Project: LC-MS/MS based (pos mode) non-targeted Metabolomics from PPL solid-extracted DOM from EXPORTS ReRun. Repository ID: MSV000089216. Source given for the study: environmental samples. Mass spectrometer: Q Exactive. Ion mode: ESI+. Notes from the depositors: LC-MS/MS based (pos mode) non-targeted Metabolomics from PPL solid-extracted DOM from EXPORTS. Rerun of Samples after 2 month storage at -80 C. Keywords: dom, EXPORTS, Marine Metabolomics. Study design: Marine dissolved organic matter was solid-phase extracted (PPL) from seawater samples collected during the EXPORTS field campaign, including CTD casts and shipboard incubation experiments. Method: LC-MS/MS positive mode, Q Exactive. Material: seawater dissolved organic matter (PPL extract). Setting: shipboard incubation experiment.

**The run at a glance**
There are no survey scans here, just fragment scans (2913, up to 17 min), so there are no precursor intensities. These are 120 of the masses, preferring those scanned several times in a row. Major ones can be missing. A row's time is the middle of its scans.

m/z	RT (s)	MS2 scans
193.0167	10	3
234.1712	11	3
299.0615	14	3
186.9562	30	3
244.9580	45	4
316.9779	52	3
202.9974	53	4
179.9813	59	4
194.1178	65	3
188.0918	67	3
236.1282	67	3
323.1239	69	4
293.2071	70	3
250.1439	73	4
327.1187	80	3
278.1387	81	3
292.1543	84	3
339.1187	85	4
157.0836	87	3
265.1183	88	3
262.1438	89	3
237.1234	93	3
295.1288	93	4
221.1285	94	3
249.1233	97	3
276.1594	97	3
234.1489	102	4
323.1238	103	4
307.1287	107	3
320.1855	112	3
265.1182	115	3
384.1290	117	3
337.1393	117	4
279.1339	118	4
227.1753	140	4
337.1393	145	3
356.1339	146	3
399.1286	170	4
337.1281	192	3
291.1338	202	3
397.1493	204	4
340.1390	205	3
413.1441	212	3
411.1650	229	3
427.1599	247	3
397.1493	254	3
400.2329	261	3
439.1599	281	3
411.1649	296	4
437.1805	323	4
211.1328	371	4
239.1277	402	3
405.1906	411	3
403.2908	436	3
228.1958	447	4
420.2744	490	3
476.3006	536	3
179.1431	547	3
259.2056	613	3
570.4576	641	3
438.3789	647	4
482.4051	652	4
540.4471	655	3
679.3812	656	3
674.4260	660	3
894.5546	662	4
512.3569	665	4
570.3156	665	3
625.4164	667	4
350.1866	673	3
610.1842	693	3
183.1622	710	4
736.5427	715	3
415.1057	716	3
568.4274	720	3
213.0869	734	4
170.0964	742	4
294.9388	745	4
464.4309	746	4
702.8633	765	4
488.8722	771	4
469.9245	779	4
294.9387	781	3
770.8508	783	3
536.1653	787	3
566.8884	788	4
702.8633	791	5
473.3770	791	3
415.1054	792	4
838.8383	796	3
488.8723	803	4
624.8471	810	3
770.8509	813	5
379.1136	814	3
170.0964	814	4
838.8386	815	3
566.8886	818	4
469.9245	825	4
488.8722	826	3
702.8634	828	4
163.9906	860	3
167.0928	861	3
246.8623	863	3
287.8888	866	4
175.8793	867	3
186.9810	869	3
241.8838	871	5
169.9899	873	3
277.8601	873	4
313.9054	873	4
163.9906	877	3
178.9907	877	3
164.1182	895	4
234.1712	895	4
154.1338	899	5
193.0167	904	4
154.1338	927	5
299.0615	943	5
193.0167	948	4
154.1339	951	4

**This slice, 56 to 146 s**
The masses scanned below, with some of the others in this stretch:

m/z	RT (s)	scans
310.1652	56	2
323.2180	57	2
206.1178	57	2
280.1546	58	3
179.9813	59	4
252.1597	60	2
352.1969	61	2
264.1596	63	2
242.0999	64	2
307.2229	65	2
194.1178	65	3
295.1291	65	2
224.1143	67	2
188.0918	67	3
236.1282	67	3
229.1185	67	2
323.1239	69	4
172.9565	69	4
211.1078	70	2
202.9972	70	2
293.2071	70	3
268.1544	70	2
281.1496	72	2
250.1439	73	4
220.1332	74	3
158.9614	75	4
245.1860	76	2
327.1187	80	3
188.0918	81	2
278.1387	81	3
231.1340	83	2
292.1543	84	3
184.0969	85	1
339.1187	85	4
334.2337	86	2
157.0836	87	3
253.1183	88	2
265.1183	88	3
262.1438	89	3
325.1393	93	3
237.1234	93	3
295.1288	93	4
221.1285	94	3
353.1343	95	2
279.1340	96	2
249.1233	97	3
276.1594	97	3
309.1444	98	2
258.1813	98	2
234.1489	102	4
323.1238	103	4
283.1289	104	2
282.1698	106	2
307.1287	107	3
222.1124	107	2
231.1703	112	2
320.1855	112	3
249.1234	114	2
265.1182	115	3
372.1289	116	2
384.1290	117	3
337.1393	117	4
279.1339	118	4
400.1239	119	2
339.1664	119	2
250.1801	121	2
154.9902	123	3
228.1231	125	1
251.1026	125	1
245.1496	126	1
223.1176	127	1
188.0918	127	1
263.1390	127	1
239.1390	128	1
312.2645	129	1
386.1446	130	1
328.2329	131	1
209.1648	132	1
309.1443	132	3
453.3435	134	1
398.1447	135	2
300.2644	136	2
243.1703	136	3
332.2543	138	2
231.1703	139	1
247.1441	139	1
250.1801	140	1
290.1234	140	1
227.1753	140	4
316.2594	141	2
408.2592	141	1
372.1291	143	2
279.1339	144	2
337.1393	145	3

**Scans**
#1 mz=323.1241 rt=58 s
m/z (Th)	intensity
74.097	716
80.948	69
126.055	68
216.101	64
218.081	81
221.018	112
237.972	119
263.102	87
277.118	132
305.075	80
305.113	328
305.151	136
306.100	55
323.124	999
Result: Ion formula C15H19N2O6+; adduct and structure open. A better scan would help confirm this. Estimated probability 0.93.
Peak assignments:
  74.097 C4H12N+
  126.055 C6H8NO2+ (C9H11NO4 lost)
  263.102 C13H15N2O4+ (C2H4O2 lost)
  277.118 C14H17N2O4+ (CH2O2 lost)
  323.124 C15H19N2O6+ (precursor)

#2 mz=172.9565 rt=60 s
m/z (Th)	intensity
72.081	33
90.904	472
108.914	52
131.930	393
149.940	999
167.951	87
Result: Reads as inorganic or metal-containing ion. Estimated probability 0.80.

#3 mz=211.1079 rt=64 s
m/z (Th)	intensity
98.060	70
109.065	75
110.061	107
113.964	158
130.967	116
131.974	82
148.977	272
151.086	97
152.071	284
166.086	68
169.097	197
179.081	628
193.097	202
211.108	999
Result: Ion formula C10H15N2O3+; adduct and structure open. Estimated probability 0.98.
Peak assignments:
  98.060 C5H8NO+ (C5H7NO2 lost)
  109.065 C7H9O+ (C3H6N2O2 lost)
  110.061 C6H8NO+ (C4H7NO2 lost)
  152.071 C8H10NO2+ (C2H5NO lost)
  169.097 C8H13N2O2+ (C2H2O lost)
  179.081 C9H11N2O2+ (CH4O lost)
  193.097 C10H13N2O2+ (H2O lost)
  211.108 C10H15N2O3+ (precursor)

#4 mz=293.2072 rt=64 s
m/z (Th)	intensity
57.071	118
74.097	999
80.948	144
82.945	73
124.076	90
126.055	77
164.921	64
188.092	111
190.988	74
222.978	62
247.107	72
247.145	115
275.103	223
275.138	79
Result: By mass alone: 74.097 C4H12N+.

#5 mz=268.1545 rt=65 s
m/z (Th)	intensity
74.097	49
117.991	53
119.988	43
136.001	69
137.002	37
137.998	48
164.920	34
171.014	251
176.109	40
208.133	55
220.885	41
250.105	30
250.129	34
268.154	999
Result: Ion formula C14H22NO4+; adduct and structure open. A better scan would help confirm this.

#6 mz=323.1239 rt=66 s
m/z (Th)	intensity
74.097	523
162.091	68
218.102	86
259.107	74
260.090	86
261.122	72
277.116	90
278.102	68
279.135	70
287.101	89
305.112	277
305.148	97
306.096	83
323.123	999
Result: Ion formula probably C15H19N2O6+. A better scan would help confirm this.

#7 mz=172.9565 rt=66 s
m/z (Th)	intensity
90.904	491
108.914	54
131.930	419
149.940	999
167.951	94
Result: Reads as inorganic or metal-containing ion. Estimated probability 0.80.

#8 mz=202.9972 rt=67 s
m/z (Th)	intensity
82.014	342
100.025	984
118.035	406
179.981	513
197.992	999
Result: Reads as magnesium adduct ion (MgC4H7N2O4S+). Estimated probability 0.50.

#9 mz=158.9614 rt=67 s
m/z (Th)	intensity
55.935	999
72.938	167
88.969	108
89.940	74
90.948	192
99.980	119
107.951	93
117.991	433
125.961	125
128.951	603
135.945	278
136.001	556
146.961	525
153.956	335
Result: Reads as salt cluster ion. Estimated probability 0.80.

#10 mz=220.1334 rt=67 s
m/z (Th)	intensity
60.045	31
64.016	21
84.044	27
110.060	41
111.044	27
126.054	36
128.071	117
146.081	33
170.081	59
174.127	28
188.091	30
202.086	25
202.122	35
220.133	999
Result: Ion C13H18NO2+, likely [M+H]+ of C13H17NO2; structure open. Estimated probability 0.75.
Peak assignments:
  60.045 C2H6NO+ (C11H12O lost)
  84.044 C4H6NO+ (C9H12O lost)
  110.060 C6H8NO+ (C7H10O lost)
  111.044 C6H7O2+ (C7H11N lost)
  126.054 C6H8NO2+ (C7H10 lost)
  128.071 C6H10NO2+ (C7H8 lost)
  174.127 C12H16N+ (CH2O2 lost)
  220.133 C13H18NO2+ (precursor)

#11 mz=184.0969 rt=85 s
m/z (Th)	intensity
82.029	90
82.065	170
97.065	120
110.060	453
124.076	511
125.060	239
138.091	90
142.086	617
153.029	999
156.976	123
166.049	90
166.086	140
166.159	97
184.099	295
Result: Ion formula C9H14NO3+; adduct and structure open. Estimated probability 1.00.
Peak assignments:
  82.029 C4H4NO+ (C5H10O2 lost)
  82.065 C5H8N+ (C4H6O3 lost)
  97.065 C6H9O+ (C3H5NO2 lost)
  110.060 C6H8NO+ (C3H6O2 lost)
  124.076 C7H10NO+ (C2H4O2 lost)
  125.060 C7H9O2+ (C2H5NO lost)
  138.091 C8H12NO+ (CH2O2 lost)
  142.086 C7H12NO2+ (C2H2O lost)
  166.086 C9H12NO2+ (H2O lost)
  184.099 C9H14NO3+ (precursor)

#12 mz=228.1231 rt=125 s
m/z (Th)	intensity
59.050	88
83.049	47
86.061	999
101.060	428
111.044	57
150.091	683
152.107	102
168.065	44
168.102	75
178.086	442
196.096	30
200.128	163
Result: Ion formula C11H18NO4+; adduct and structure open. Estimated probability 1.00.
Peak assignments:
  59.050 C3H7O+ (C8H11NO3 lost)
  83.049 C5H7O+ (C6H11NO3 lost)
  86.061 C4H8NO+ (C7H10O3 lost)
  101.060 C5H9O2+ (C6H9NO2 lost)
  111.044 C6H7O2+ (C5H11NO2 lost)
  150.091 C9H12NO+ (C2H6O3 lost)
  152.107 C9H14NO+ (C2H4O3 lost)
  168.065 C8H10NO3+ (C3H8O lost)
  168.102 C9H14NO2+ (C2H4O2 lost)
  178.086 C10H12NO2+
  200.128 C10H18NO3+ (CO lost)

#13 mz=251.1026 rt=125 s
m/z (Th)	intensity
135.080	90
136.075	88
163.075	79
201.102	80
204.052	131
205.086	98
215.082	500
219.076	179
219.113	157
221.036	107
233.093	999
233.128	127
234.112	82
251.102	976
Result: Ion formula C12H15N2O4+; adduct and structure open. Estimated probability 0.98.
Peak assignments:
  135.080 C9H11O+ (C3H4N2O3 lost)
  136.075 C8H10NO+ (C4H5NO3 lost)
  163.075 C10H11O2+ (C2H4N2O2 lost)
  215.082 C12H11N2O2+ (2 H2O lost)
  219.076 C11H11N2O3+ (CH4O lost)
  233.093 C12H13N2O3+ (H2O lost)
  251.102 C12H15N2O4+ (precursor)

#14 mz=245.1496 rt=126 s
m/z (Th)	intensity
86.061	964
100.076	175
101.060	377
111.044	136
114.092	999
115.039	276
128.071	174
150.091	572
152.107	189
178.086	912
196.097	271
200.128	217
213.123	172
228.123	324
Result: Ion formula C11H21N2O4+; adduct and structure open. Estimated probability 0.99.
Peak assignments:
  86.061 C4H8NO+ (C7H13NO3 lost)
  100.076 C5H10NO+ (C6H11NO3 lost)
  101.060 C5H9O2+ (C6H12N2O2 lost)
  111.044 C6H7O2+ (C5H14N2O2 lost)
  114.092 C6H12NO+ (C5H9NO3 lost)
  115.039 C5H7O3+ (C6H14N2O lost)
  128.071 C6H10NO2+ (C5H11NO2 lost)
  150.091 C9H12NO+
  152.107 C9H14NO+ (C2H7NO3 lost)
  178.086 C10H12NO2+
  196.097 C10H14NO3+
  200.128 C10H18NO3+ (CH3NO lost)
  213.123 C10H17N2O3+ (CH4O lost)
  228.123 C11H18NO4+ (NH3 lost)

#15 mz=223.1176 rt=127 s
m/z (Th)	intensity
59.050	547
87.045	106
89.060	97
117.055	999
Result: Ion C9H19O6+, likely [M+H]+ of C9H18O6; structure open. Estimated probability 0.96.
Chance of each structure for C9H18O6 [M+H]+:
  methyl 2-[2-[2-(2-hydroxyethoxy)ethoxy]ethoxy]acetate, COC(=O)COCCOCCOCCO 0.22
  2-[2-(2-hydroxyethoxy)ethoxy]ethyl 2-methoxyacetate, COCC(=O)OCCOCCOCCO 0.12
  none of these 0.66
Peak assignments:
  59.050 C3H7O+ (C6H12O5 lost)
  87.045 C4H7O2+ (C5H12O4 lost)
  89.060 C4H9O2+ (C5H10O4 lost)
  117.055 C5H9O3+ (C4H10O3 lost)

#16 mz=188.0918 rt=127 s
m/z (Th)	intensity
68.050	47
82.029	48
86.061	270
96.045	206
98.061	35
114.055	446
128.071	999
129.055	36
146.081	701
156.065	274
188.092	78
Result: Ion formula C8H14NO4+; adduct and structure open. Estimated probability 1.00.
Peak assignments:
  68.050 C4H6N+ (C4H8O4 lost)
  82.029 C4H4NO+ (C4H10O3 lost)
  86.061 C4H8NO+ (C4H6O3 lost)
  96.045 C5H6NO+ (C3H8O3 lost)
  114.055 C5H8NO2+ (C3H6O2 lost)
  128.071 C6H10NO2+ (C2H4O2 lost)
  146.081 C6H12NO3+ (C2H2O lost)
  156.065 C7H10NO3+ (CH4O lost)
  188.092 C8H14NO4+ (precursor)

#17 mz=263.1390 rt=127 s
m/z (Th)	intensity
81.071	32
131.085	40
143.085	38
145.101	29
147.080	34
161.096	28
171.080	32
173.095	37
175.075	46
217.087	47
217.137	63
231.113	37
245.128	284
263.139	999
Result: Ion formula C14H19N2O3+; adduct and structure open. Possibly formed in the source. Estimated probability 0.98.
Peak assignments:
  81.071 C6H9+ (C8H10N2O3 lost)
  131.085 C10H11+ (C4H8N2O3 lost)
  143.085 C11H11+ (C3H8N2O3 lost)
  145.101 C11H13+ (C3H6N2O3 lost)
  147.080 C10H11O+ (C4H8N2O2 lost)
  161.096 C11H13O+ (C3H6N2O2 lost)
  175.075 C11H11O2+ (C3H8N2O lost)
  217.087 C13H13O3+ (CH6N2 lost)
  231.113 C13H15N2O2+ (CH4O lost)
  245.128 C14H17N2O2+ (H2O lost)
  263.139 C14H19N2O3+ (precursor)

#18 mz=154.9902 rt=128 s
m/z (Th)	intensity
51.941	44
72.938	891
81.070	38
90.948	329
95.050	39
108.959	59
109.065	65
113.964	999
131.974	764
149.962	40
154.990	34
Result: Reads as inorganic or metal-containing ion. Estimated probability 0.80.

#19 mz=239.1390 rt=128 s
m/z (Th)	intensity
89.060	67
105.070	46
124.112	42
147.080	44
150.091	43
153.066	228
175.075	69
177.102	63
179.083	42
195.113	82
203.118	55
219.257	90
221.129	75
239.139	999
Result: Ion formula C12H19N2O3+; adduct and structure open. Estimated probability 0.97.
Peak assignments:
  105.070 C8H9+ (C4H10N2O3 lost)
  124.112 C8H14N+ (C4H5NO3 lost)
  147.080 C10H11O+ (C2H8N2O2 lost)
  150.091 C9H12NO+ (C3H7NO2 lost)
  153.066 C7H9N2O2+ (C5H10O lost)
  175.075 C11H11O2+
  177.102 C10H13N2O+ (C2H6O2 lost)
  179.083 C9H11N2O2+ (C3H8O lost)
  195.113 C10H15N2O2+ (C2H4O lost)
  203.118 C12H15N2O+ (2 H2O lost)
  221.129 C12H17N2O2+ (H2O lost)
  239.139 C12H19N2O3+ (precursor)

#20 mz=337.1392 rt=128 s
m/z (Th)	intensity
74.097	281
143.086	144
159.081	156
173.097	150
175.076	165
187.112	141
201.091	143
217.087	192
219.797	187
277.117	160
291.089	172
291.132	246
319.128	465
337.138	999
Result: Ion formula probably C16H21N2O6+. Estimated probability 0.79.
Peak assignments:
  74.097 C4H12N+
  143.086 C11H11+ (C5H10N2O6 lost)
  159.081 C11H11O+ (C5H10N2O5 lost)
  173.097 C12H13O+ (C4H8N2O5 lost)
  175.076 C11H11O2+ (C5H10N2O4 lost)
  187.112 C13H15O+ (C3H6N2O5 lost)
  201.091 C13H13O2+ (C3H8N2O4 lost)
  217.087 C13H13O3+ (C3H8N2O3 lost)
  337.138 C16H21N2O6+ (precursor)

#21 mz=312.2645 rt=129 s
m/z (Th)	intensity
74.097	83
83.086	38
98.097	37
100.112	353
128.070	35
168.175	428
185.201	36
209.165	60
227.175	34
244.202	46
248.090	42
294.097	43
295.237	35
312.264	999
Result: Ion formula probably C17H34N3O2+. Estimated probability 0.82.
Peak assignments:
  74.097 C4H12N+
  83.086 C6H11+
  98.097 C6H12N+
  100.112 C6H14N+
  128.070 C6H10NO2+ (C11H24N2 lost)
  168.175 C11H22N+ (C6H12N2O2 lost)
  185.201 C11H25N2+ (C6H9NO2 lost)
  209.165 C12H21N2O+ (C5H13NO lost)
  244.202 C12H26N3O2+ (C5H8 lost)
  312.264 C17H34N3O2+ (precursor)

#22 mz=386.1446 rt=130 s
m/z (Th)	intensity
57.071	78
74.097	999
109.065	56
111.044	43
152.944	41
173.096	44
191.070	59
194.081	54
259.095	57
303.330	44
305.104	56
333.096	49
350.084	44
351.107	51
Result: Ion formula probably C17H24NO9+. This ion alone may not settle the call. Estimated probability 0.83.
Peak assignments:
  57.071 C4H9+
  74.097 C4H12N+
  109.065 C7H9O+
  111.044 C6H7O2+
  173.096 C12H13O+
  191.070 C11H11O3+ (C6H13NO6 lost)
  194.081 C10H12NO3+ (C7H12O6 lost)
  305.104 C16H17O6+

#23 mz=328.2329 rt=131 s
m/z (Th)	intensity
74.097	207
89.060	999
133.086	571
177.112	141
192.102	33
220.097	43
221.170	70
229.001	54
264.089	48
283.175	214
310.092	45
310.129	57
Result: Ion formula C14H34NO7+; adduct and structure open. Estimated probability 0.97. Class: Organooxygen compounds.
Peak assignments:
  89.060 C4H9O2+
  133.086 C6H13O3+
  177.112 C8H17O4+

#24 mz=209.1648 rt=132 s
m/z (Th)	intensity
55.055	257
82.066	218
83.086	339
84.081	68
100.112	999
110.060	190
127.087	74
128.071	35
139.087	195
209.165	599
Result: Ion formula C12H21N2O+; adduct and structure open. Estimated probability 1.00.
Peak assignments:
  55.055 C4H7+ (C8H14N2O lost)
  82.066 C5H8N+ (C7H13NO lost)
  83.086 C6H11+ (C6H10N2O lost)
  84.081 C5H10N+ (C7H11NO lost)
  100.112 C6H14N+ (C6H7NO lost)
  110.060 C6H8NO+ (C6H13N lost)
  127.087 C6H11N2O+ (C6H10 lost)
  139.087 C7H11N2O+ (C5H10 lost)
  209.165 C12H21N2O+ (precursor)

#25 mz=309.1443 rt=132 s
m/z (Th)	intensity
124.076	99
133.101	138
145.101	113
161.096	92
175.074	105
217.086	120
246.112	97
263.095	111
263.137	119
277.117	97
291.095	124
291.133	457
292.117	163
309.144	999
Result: Ion formula C15H21N2O5+; adduct and structure open. A better scan would help confirm this. Estimated probability 0.93.
Peak assignments:
  124.076 C7H10NO+ (C8H11NO4 lost)
  133.101 C10H13+ (C5H8N2O5 lost)
  145.101 C11H13+ (C4H8N2O5 lost)
  161.096 C11H13O+ (C4H8N2O4 lost)
  217.086 C13H13O3+ (C2H8N2O2 lost)
  309.144 C15H21N2O5+ (precursor)

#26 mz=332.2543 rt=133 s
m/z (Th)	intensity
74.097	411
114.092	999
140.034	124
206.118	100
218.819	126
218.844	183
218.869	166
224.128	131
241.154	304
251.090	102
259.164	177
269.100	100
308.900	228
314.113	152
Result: Ion formula probably C16H34N3O4+. This ion alone may not settle the call.

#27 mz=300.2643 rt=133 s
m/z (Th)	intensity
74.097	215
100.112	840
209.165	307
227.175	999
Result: Formula candidates: C16H34N3O2+ 0.76. Top candidate: [M+H]+ of C16H33N3O2. Assuming C16H34N3O2+: assigned ions: 227.175 C12H23N2O2+, 100.112 C6H14N+, 74.097 C4H12N+.

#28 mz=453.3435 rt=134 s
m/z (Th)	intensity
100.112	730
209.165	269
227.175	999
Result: Ion formula C24H45N4O4+; adduct and structure open. Estimated probability 0.91.
Peak assignments:
  100.112 C6H14N+
  209.165 C12H21N2O+
  227.175 C12H23N2O2+

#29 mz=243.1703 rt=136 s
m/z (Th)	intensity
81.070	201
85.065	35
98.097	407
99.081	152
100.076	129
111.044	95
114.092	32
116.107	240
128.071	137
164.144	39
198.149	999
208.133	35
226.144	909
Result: Ion formula C12H23N2O3+; adduct and structure open. Estimated probability 1.00.
Chance of each structure for C12H22N2O3 [M+H]+:
  NC(=O)CCCCC(=O)NCCCCCC=O (in silico) 0.11
  none of these 0.89
Peak assignments:
  81.070 C6H9+ (C6H14N2O3 lost)
  98.097 C6H12N+ (C6H11NO3 lost)
  99.081 C6H11O+ (C6H12N2O2 lost)
  100.076 C5H10NO+ (C7H13NO2 lost)
  111.044 C6H7O2+ (C6H16N2O lost)
  116.107 C6H14NO+ (C6H9NO2 lost)
  128.071 C6H10NO2+ (C6H13NO lost)
  198.149 C11H20NO2+ (CH3NO lost)
  226.144 C12H20NO3+ (NH3 lost)

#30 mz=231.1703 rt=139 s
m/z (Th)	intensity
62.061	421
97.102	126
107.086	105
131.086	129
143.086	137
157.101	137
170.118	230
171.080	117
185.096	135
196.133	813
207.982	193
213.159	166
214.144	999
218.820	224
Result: Ion C11H23N2O3+, likely [M+H]+ of C11H22N2O3; structure open. Estimated probability 0.93.
Chance of each structure for C11H22N2O3 [M+H]+:
  N'-(2-hydroxyethyl)nonanediamide, NC(=O)CCCCCCCC(=O)NCCO 0.52
  none of these 0.48
Peak assignments:
  62.061 C2H8NO+ (C9H15NO2 lost)
  97.102 C7H13+ (C4H10N2O3 lost)
  107.086 C8H11+
  131.086 C10H11+
  170.118 C9H16NO2+ (C2H7NO lost)
  196.133 C11H18NO2+ (H2O + NH3 lost)
  214.144 C11H20NO3+ (NH3 lost)

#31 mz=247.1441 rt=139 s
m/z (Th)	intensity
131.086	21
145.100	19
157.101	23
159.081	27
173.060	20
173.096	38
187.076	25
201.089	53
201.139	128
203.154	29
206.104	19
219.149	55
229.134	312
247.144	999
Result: Ion formula C14H19N2O2+; adduct and structure open. Estimated probability 0.98.
Peak assignments:
  131.086 C10H11+ (C4H8N2O2 lost)
  157.101 C12H13+ (C2H6N2O2 lost)
  159.081 C11H11O+ (C3H8N2O lost)
  173.060 C11H9O2+ (C3H10N2 lost)
  173.096 C12H13O+ (C2H6N2O lost)
  187.076 C12H11O2+ (C2H8N2 lost)
  201.139 C13H17N2+ (CH2O2 lost)
  203.154 C13H19N2+ (CO2 lost)
  219.149 C13H19N2O+ (CO lost)
  229.134 C14H17N2O+ (H2O lost)
  247.144 C14H19N2O2+ (precursor)

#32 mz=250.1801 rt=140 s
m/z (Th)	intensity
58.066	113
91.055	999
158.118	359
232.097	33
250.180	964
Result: Ion C15H24NO2+, likely [M]+ of C15H24NO2; structure open. Estimated probability 0.89.
Chance of each structure:
  C[N+](C)(CCCCCC(=O)O)Cc1ccccc1 as [M]+ (in silico) 0.21
  8-(benzylamino)octanoic acid, O=C(O)CCCCCCCNCc1ccccc1 as [M+H]+ 0.03
  none of these 0.76
Peak assignments:
  58.066 C3H8N+ (C12H16O2 lost)
  91.055 C7H7+ (C8H17NO2 lost)
  158.118 C8H16NO2+ (C7H8 lost)
  250.180 C15H24NO2+ (precursor)

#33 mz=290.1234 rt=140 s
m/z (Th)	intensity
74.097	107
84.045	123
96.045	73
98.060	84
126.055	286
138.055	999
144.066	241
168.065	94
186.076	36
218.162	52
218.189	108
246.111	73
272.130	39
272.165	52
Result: Ion formula C12H20NO7+; adduct and structure open. Estimated probability 1.00. Class: Organooxygen compounds.
Chance of each structure for C12H19NO7 [M+H]+:
  C=C(C)C(=O)OC1OC(CO)C(O)C(O)C1NC(C)=O 0.13
  CC(=O)N(C(=O)C1CC1)C1C(O)OC(CO)C(O)C1O (in silico) 0.04
  C=C(C)C(=O)OCC1OC(O)C(NC(C)=O)C(O)C1O 0.03
  none of these 0.80
Peak assignments:
  74.097 C4H12N+
  84.045 C4H6NO+
  96.045 C5H6NO+ (C7H14O6 lost)
  98.060 C5H8NO+ (C7H12O6 lost)
  126.055 C6H8NO2+ (C6H12O5 lost)
  138.055 C7H8NO2+ (C5H12O5 lost)
  144.066 C6H10NO3+ (C6H10O4 lost)
  168.065 C8H10NO3+ (C4H10O4 lost)

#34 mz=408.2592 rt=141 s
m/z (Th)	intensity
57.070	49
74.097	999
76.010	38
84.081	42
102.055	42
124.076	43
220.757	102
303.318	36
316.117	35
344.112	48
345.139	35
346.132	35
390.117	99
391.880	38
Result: Formula candidates: C19H38NO8+ 0.74. By mass alone: 74.097 C4H12N+.

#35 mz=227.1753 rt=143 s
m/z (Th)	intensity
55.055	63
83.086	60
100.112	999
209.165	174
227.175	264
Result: Ion formula C12H23N2O2+; adduct and structure open. Estimated probability 1.00.
Peak assignments:
  55.055 C4H7+ (C8H16N2O2 lost)
  83.086 C6H11+ (C6H12N2O2 lost)
  100.112 C6H14N+ (C6H9NO2 lost)
  209.165 C12H21N2O+ (H2O lost)
  227.175 C12H23N2O2+ (precursor)

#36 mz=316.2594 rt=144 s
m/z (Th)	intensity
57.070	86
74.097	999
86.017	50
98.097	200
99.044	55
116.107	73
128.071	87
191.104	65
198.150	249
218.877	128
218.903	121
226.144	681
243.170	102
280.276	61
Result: Ion formula probably C16H34N3O3+. This ion alone may not settle the call. Estimated probability 0.55.
Peak assignments:
  57.070 C4H9+
  74.097 C4H12N+
  98.097 C6H12N+
  99.044 C5H7O2+
  116.107 C6H14NO+
  128.071 C6H10NO2+ (C10H24N2O lost)
  198.150 C11H20NO2+ (C5H14N2O lost)

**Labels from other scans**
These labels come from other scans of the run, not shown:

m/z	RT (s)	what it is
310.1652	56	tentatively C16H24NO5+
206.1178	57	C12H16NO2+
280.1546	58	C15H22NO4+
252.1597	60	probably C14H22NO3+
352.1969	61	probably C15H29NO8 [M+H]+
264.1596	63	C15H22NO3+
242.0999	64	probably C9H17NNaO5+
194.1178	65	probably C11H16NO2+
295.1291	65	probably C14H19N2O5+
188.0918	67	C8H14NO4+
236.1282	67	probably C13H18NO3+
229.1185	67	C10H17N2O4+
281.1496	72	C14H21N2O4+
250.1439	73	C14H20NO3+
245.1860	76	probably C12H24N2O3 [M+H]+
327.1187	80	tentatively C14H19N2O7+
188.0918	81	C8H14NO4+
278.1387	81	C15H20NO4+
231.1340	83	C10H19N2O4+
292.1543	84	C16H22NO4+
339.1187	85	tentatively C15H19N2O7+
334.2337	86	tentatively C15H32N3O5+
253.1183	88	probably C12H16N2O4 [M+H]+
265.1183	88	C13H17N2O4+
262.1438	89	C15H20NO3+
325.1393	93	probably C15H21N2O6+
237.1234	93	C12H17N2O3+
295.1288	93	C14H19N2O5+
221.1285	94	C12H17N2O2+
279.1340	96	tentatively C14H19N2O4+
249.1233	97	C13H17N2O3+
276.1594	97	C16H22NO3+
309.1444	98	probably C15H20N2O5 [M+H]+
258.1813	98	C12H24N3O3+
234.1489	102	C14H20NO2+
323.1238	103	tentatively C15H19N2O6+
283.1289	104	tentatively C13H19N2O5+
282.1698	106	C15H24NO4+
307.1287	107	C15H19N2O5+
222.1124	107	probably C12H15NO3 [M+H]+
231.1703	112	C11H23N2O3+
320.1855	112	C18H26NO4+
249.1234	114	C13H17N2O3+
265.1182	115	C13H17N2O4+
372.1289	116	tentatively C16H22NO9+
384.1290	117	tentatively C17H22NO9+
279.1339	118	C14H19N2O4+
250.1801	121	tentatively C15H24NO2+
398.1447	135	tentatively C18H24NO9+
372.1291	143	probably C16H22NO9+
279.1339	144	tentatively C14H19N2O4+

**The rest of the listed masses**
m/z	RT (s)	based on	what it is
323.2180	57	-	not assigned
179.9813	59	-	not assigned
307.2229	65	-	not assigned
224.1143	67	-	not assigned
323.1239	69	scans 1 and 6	probably C15H19N2O6+
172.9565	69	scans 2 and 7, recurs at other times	probably an inorganic or metal-containing ion (perhaps background, or a peak's tail)
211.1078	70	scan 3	C10H15N2O3+
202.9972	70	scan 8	probably a magnesium adduct ion
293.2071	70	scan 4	not assigned
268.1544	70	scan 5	probably C14H22NO4+
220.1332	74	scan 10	probably C13H17NO2 [M+H]+
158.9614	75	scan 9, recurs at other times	probably a salt cluster ion (perhaps background, or a peak's tail)
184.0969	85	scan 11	C9H14NO3+
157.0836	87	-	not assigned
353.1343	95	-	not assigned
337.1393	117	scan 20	tentatively C16H21N2O6+
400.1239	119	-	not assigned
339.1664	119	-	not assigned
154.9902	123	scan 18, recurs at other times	probably an inorganic or metal-containing ion (perhaps background, or a peak's tail)
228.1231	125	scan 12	C11H18NO4+
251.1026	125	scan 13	C12H15N2O4+
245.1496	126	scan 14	C11H21N2O4+
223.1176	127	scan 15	probably C9H18O6 [M+H]+
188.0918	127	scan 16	C8H14NO4+
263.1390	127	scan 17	C14H19N2O3+
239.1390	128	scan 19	C12H19N2O3+
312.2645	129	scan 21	tentatively C17H34N3O2+
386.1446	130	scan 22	tentatively C17H24NO9+
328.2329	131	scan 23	C14H34NO7+, in a PEG-type series, so probably a contaminant
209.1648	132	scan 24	C12H21N2O+
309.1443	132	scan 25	probably C15H21N2O5+
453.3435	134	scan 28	C24H45N4O4+
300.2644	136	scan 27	not assigned
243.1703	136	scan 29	C12H23N2O3+
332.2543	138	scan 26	tentatively C16H34N3O4+
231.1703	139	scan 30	probably C11H22N2O3 [M+H]+
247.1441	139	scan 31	C14H19N2O2+
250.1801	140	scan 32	probably C15H24NO2 [M]+
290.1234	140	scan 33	C12H20NO7+
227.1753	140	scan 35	C12H23N2O2+
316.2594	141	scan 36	tentatively C16H34N3O3+
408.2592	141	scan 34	not assigned
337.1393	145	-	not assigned